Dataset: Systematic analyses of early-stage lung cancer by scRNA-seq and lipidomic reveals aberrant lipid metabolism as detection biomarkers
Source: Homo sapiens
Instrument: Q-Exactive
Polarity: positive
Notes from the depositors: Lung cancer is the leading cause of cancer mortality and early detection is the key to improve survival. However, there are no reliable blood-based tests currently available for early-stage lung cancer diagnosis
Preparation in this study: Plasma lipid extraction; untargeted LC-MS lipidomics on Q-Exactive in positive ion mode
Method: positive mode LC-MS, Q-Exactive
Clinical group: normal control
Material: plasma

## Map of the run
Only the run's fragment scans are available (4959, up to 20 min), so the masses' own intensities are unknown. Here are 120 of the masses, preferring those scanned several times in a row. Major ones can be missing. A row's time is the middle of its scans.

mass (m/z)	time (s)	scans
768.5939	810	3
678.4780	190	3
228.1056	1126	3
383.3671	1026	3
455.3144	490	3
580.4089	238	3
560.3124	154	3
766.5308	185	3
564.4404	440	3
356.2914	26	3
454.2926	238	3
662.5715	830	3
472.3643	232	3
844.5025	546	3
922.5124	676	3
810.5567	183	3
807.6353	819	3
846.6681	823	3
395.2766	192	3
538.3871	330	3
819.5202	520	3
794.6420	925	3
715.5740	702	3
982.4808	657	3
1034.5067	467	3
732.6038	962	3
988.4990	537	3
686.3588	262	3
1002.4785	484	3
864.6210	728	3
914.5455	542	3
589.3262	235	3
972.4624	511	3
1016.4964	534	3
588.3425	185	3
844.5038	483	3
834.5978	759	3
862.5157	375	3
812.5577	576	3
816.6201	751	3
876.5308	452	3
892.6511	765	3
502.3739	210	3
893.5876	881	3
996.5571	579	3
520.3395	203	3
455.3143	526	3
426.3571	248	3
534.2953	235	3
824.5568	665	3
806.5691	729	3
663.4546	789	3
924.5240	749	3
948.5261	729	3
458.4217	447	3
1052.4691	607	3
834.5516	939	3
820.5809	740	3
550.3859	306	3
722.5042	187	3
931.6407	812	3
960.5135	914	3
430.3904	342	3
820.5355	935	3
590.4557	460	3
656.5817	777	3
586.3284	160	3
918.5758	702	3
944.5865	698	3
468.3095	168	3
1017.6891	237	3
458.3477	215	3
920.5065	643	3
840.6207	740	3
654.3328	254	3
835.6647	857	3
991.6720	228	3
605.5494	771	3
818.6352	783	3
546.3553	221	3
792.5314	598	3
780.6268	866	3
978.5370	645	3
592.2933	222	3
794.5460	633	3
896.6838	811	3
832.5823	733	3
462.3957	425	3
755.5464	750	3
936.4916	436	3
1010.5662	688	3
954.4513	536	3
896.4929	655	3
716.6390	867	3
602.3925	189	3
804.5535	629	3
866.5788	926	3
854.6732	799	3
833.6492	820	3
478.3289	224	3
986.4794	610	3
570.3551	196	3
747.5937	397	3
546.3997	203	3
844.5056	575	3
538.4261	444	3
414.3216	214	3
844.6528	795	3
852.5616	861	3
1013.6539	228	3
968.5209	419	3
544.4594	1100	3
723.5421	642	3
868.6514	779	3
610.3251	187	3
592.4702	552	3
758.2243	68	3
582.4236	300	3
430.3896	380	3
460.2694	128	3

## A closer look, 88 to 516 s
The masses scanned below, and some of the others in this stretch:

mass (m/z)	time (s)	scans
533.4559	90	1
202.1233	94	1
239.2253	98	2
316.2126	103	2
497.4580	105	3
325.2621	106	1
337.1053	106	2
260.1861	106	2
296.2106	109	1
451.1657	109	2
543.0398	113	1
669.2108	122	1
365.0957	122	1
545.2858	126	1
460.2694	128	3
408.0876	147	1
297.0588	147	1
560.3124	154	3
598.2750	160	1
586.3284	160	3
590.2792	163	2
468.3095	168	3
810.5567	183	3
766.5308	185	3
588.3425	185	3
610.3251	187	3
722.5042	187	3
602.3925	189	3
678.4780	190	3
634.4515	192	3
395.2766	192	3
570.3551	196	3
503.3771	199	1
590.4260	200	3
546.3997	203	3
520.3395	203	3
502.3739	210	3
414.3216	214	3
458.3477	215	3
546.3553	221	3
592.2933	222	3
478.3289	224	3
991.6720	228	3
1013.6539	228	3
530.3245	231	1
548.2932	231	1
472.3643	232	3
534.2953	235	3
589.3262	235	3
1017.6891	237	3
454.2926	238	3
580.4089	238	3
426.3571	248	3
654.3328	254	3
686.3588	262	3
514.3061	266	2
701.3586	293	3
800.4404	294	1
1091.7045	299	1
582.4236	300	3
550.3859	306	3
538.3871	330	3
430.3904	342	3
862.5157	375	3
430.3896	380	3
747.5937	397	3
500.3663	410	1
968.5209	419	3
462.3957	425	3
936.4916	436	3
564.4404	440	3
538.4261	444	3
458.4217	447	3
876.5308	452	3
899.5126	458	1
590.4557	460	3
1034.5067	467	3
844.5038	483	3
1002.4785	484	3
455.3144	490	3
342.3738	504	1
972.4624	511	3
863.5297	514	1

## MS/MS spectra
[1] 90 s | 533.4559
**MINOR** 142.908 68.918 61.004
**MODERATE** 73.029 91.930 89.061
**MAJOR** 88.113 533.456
The ion is C32H62NaO4+. This ion alone may not settle the call.

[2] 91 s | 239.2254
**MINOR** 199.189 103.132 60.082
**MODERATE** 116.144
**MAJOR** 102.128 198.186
Low-mass fragments fit 116.144 C7H18N+, 102.128 C6H16N+.

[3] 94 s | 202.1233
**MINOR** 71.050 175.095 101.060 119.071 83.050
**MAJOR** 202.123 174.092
Tentatively 6-ethoxy-2,4-dimethylquinoline, CCOc1ccc2nc(C)cc(C)c2c1 (C13H15NO, [M+H]+).
Assigned peaks: 71.050 = C4H7O+; 174.092 = C11H12NO+; 202.123 = C13H16NO+ (precursor)
Candidates for C13H15NO [M+H]+, with the chance of each: 6-ethoxy-2,4-dimethylquinoline, CCOc1ccc2nc(C)cc(C)c2c1, p=65%; other, p=35%

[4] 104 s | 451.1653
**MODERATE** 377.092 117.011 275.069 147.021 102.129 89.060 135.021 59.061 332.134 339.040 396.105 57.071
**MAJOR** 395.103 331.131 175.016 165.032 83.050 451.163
Tentative composition C19H33O8P2+.
Assigned peaks: 57.071 = C4H9+; 83.050 = C5H7O+; 89.060 = C4H9O2+; 135.021 = C4H8O3P+; 147.021 = C5H8O3P+; 165.032 = C5H10O4P+; 175.016 = C6H8O4P+; 339.040 = C11H17O8P2+; 377.092 = C15H23O7P2+; 395.103 = C15H25O8P2+; 451.163 = C19H33O8P2+ (precursor)

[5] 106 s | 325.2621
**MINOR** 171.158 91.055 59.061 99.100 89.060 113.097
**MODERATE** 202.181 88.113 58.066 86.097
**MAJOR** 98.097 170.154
Low-mass fragments fit 98.097 C6H12N+, 91.055 C7H7+, 88.113 C5H14N+, 86.097 C5H12N+, 58.066 C3H8N+.

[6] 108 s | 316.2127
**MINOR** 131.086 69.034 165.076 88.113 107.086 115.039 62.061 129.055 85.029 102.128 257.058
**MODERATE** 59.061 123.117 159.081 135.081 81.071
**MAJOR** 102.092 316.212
Tentative composition C16H30NO5+. A better scan would help confirm this.
Assigned peaks: 62.061 = C2H8NO+; 69.034 = C4H5O+; 81.071 = C6H9+; 85.029 = C4H5O2+; 88.113 = C5H14N+; 102.092 = C5H12NO+; 102.128 = C6H16N+; 107.086 = C8H11+; 115.039 = C5H7O3+; 123.117 = C9H15+; 129.055 = C6H9O3+; 131.086 = C10H11+; 135.081 = C9H11O+; 159.081 = C11H11O+; 165.076 = C6H13O5+; 316.212 = C16H30NO5+ (precursor)

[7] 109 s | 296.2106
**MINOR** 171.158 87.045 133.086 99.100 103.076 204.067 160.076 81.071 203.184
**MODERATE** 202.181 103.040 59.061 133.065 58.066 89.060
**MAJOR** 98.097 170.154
Low-mass fragments fit 98.097 C6H12N+, 89.060 C4H9O2+, 87.045 C4H7O2+, 59.061 C2H7N2+, 58.066 C3H8N+.

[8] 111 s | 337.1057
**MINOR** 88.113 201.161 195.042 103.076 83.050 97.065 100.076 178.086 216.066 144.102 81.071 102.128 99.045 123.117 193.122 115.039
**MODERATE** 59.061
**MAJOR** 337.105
Tentative composition C15H22KO6+. This ion alone may not settle the call.

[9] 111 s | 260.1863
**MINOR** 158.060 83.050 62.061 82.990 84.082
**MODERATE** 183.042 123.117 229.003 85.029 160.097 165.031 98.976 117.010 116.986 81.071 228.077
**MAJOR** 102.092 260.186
Tentative composition C13H26NO4+.
Assigned peaks: 62.061 = C2H8NO+; 81.071 = C6H9+; 83.050 = C5H7O+; 84.082 = C5H10N+; 85.029 = C4H5O2+; 102.092 = C5H12NO+; 123.117 = C9H15+; 160.097 = C7H14NO3+; 260.186 = C13H26NO4+ (precursor)

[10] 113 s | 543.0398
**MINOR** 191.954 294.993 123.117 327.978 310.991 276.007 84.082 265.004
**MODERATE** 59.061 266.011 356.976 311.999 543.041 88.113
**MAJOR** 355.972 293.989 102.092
Likely inorganic or metal-containing ion.

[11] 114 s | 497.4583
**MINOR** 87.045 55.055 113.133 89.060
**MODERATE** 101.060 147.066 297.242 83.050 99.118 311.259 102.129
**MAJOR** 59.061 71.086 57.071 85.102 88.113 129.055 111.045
The ion is C31H61O4+. Likely class: Fatty Acyls.
Assigned peaks: 55.055 = C4H7+; 57.071 = C4H9+; 71.086 = C5H11+; 83.050 = C5H7O+; 85.102 = C6H13+; 87.045 = C4H7O2+; 99.118 = C7H15+; 101.060 = C5H9O2+; 111.045 = C6H7O2+; 113.133 = C8H17+; 129.055 = C6H9O3+; 147.066 = C6H11O4+; 297.242 = C18H33O3+; 311.259 = C19H35O3+

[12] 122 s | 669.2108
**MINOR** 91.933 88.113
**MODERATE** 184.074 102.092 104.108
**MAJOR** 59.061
Low-mass fragments fit 104.108 C5H14NO+, 59.061 C2H7N2+.

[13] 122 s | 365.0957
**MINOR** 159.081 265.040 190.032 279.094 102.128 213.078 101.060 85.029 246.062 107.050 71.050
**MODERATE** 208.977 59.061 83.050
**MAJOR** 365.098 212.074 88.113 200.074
Low-mass fragments fit 102.128 C6H16N+, 88.113 C5H14N+, 85.029 C4H5O2+, 71.050 C4H7O+, 59.061 C2H7N2+.

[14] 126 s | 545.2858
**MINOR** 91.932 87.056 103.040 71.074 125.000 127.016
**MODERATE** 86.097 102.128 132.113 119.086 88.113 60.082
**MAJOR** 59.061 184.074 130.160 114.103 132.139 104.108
Low-mass fragments fit 132.139 C7H18NO+, 132.113 C5H14N3O+, 130.160 C8H20N+, 119.086 C9H11+, 104.108 C5H14NO+, 103.040 C4H7O3+, 102.128 C6H16N+, 88.113 C5H14N+, 87.056 C3H7N2O+, 86.097 C5H12N+, 60.082 C3H10N+, 59.061 C2H7N2+. Possible markers: 104.108 (choline).

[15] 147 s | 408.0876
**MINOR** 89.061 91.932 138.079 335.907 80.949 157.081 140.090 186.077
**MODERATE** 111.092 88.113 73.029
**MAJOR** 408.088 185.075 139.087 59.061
Tentative composition C18H22N3O2S3+.
Assigned peaks: 59.061 = C2H7N2+; 73.029 = C3H5O2+; 88.113 = C5H14N+; 111.092 = C6H11N2+; 139.087 = C7H11N2O+; 185.075 = C8H13N2OS+; 408.088 = C18H22N3O2S3+ (precursor)
Candidates for C18H21N3O2S3 [M+H]+, with the chance of each: CN1C2SCC1(C)C(=O)N1C2CSC1C1CSC(c2ccccc2O)=N1 (in silico), p=17%; other, p=83%

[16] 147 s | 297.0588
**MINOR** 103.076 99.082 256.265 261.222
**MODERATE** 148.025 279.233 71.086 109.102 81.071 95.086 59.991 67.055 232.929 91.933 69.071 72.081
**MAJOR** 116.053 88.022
Low-mass fragments fit 95.086 C7H11+, 81.071 C6H9+, 72.081 C4H10N+, 71.086 C5H11+, 69.071 C5H9+, 67.055 C5H7+.

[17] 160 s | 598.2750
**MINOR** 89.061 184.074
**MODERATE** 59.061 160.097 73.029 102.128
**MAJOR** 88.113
Low-mass fragments fit 102.128 C6H16N+, 88.113 C5H14N+, 73.029 C3H5O2+, 59.061 C2H7N2+.

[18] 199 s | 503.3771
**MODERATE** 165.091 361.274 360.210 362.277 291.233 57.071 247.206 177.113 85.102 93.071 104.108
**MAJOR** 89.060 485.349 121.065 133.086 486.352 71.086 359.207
Tentatively CCCCCCCCCc1ccc(OCCOCCOCCOCCOCCOCCO)cc1 (C27H48O7, [M+NH4]+). What was isolated is the M+1 isotope of that ion.

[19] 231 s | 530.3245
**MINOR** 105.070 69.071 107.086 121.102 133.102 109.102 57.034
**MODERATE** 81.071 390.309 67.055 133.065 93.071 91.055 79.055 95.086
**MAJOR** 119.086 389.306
Lipid: LPE 22:4 (C27H48NO7P, [M+H]+).
Assigned peaks: 67.055 = C5H7+; 69.071 = C5H9+; 79.055 = C6H7+; 81.071 = C6H9+; 91.055 = C7H7+; 93.071 = C7H9+; 95.086 = C7H11+; 105.070 = C8H9+; 107.086 = C8H11+; 119.086 = C9H11+; 121.102 = C9H13+; 133.065 = C9H9O+; 389.306 = C25H41O3+

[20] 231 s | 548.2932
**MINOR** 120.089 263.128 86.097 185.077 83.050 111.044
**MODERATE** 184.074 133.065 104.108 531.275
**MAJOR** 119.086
Tentative composition C24H48NNaO9P+. This ion alone may not settle the call.
Assigned peaks: 86.097 = C5H12N+; 104.108 = C5H14NO+; 119.086 = C9H11+; 133.065 = C9H9O+; 531.275 = C24H45NaO9P+

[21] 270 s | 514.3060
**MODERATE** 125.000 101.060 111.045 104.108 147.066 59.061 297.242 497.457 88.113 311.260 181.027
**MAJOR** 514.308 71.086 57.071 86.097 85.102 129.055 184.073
Low-mass fragments fit 104.108 C5H14NO+, 88.113 C5H14N+, 86.097 C5H12N+, 85.102 C6H13+, 71.086 C5H11+, 59.061 C2H7N2+, 57.071 C4H9+. Possible markers: 104.108 (choline).

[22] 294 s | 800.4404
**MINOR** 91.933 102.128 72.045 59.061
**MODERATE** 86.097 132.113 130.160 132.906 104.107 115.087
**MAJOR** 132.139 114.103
Low-mass fragments fit 132.139 C7H18NO+, 132.113 C5H14N3O+, 130.160 C8H20N+, 115.087 C5H11N2O+, 104.107 C5H14NO+, 86.097 C5H12N+.

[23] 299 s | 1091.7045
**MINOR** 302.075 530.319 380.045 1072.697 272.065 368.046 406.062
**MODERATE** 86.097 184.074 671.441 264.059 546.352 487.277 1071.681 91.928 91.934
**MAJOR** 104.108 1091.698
Low-mass fragments fit 104.108 C5H14NO+, 86.097 C5H12N+. Possible markers: 104.108 (choline).

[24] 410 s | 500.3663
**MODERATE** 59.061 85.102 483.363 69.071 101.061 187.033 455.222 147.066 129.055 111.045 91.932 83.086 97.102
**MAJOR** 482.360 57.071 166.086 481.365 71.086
Precursor loses H2O to 482.360. Low-mass fragments fit 97.102 C7H13+, 85.102 C6H13+, 83.086 C6H11+, 71.086 C5H11+, 69.071 C5H9+, 59.061 C2H7N2+, 57.071 C4H9+.

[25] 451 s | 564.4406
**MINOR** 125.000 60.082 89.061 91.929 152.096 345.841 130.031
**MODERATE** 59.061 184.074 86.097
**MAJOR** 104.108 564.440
Ion C30H63NO6P+, likely [M+H]+ of C30H62NO6P; structure open.
Assigned peaks: 60.082 = C3H10N+; 86.097 = C5H12N+; 104.108 = C5H14NO+; 125.000 = C2H6O4P+; 564.440 = C30H63NO6P+ (precursor)

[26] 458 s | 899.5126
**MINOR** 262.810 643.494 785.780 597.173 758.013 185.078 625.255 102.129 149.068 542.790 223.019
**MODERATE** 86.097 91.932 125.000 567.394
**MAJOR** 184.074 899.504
Low-mass fragments fit 102.129 C6H16N+, 86.097 C5H12N+.

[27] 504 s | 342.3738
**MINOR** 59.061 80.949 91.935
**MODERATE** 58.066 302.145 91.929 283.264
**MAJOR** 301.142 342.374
Low-mass fragments fit 59.061 C2H7N2+, 58.066 C3H8N+.

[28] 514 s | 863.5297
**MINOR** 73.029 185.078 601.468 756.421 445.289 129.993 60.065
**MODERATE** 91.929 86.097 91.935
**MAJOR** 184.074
Low-mass fragments fit 86.097 C5H12N+, 73.029 C3H5O2+.

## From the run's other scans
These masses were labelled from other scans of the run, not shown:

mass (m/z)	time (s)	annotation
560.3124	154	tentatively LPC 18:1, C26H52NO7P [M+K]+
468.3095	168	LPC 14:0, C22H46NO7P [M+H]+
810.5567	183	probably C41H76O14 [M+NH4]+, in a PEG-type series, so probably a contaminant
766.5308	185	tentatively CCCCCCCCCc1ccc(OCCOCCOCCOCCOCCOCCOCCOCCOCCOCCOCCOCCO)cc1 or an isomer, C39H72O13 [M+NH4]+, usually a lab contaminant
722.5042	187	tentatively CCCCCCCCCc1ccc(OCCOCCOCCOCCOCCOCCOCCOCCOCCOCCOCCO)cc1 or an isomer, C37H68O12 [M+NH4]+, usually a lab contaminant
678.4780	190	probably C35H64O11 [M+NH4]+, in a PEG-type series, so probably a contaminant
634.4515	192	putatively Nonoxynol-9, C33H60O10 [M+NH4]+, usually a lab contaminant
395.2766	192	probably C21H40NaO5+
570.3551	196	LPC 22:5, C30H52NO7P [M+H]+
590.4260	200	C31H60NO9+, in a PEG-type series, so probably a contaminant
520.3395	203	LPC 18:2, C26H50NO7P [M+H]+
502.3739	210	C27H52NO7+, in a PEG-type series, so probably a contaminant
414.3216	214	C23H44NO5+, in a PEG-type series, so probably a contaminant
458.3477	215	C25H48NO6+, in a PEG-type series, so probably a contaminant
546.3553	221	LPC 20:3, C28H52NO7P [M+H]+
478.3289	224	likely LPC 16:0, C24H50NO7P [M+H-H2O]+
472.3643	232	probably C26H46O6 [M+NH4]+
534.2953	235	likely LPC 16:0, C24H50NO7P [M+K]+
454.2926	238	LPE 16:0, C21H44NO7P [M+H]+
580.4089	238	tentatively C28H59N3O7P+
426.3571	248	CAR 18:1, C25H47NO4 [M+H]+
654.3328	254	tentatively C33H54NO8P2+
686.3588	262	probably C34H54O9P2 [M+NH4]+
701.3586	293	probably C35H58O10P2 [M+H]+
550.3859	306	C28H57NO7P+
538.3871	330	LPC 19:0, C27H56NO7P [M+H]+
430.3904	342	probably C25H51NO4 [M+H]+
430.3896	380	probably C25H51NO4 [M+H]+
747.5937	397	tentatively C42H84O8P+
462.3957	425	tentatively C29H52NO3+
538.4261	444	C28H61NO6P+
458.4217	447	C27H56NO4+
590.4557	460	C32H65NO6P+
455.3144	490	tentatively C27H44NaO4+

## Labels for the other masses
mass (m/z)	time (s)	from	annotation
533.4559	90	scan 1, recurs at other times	probably C32H62NaO4+ (perhaps background, or a peak's tail)
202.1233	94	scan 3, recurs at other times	tentatively 6-ethoxy-2,4-dimethylquinoline, C13H15NO [M+H]+ (perhaps background, or a peak's tail)
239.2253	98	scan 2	unknown
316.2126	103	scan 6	tentatively C16H30NO5+
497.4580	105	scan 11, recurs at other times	C31H61O4+ (perhaps background, or a peak's tail)
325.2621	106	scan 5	unknown
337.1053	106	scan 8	tentatively C15H22KO6+
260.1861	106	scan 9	tentatively C13H26NO4+
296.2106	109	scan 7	unknown
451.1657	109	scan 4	tentatively C19H33O8P2+
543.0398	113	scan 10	probably an inorganic or metal-containing ion
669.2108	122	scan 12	unknown
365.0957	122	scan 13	unknown
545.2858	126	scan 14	unknown
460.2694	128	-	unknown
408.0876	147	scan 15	tentatively C18H22N3O2S3+
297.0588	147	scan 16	unknown
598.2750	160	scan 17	unknown
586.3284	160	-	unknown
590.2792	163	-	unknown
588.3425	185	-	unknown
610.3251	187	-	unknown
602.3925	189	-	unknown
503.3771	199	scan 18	perhaps an isotope peak of C27H52NO7+
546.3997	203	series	probably an ethoxylated polymer, one of a series 44.026 Da apart in neutral mass
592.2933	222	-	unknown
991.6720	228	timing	probably [2M+H]+ of the molecule that gives 478.3289 (likely LPC 16:0)
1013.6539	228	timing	probably [2M+Na]+ of the molecule that gives 478.3289 (likely LPC 16:0)
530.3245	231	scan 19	LPE 22:4, C27H48NO7P [M+H]+
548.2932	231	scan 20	tentatively C24H48NNaO9P+
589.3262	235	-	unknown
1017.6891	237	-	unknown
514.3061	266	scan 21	unknown
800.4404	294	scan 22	unknown
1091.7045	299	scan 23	unknown
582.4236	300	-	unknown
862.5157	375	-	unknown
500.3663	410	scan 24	unknown
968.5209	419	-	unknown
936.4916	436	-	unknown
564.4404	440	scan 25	probably C30H62NO6P [M+H]+
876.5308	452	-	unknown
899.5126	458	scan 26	unknown
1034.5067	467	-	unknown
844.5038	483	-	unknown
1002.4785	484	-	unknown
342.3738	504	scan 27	unknown
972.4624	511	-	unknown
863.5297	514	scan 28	unknown

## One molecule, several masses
- At 224 s, 3 masses probably come from one molecule, likely LPC 16:0 (C24H50NO7P): 478.3289 [M+H-H2O]+, 991.6720 [2M+H]+ and 1013.6539 [2M+Na]+.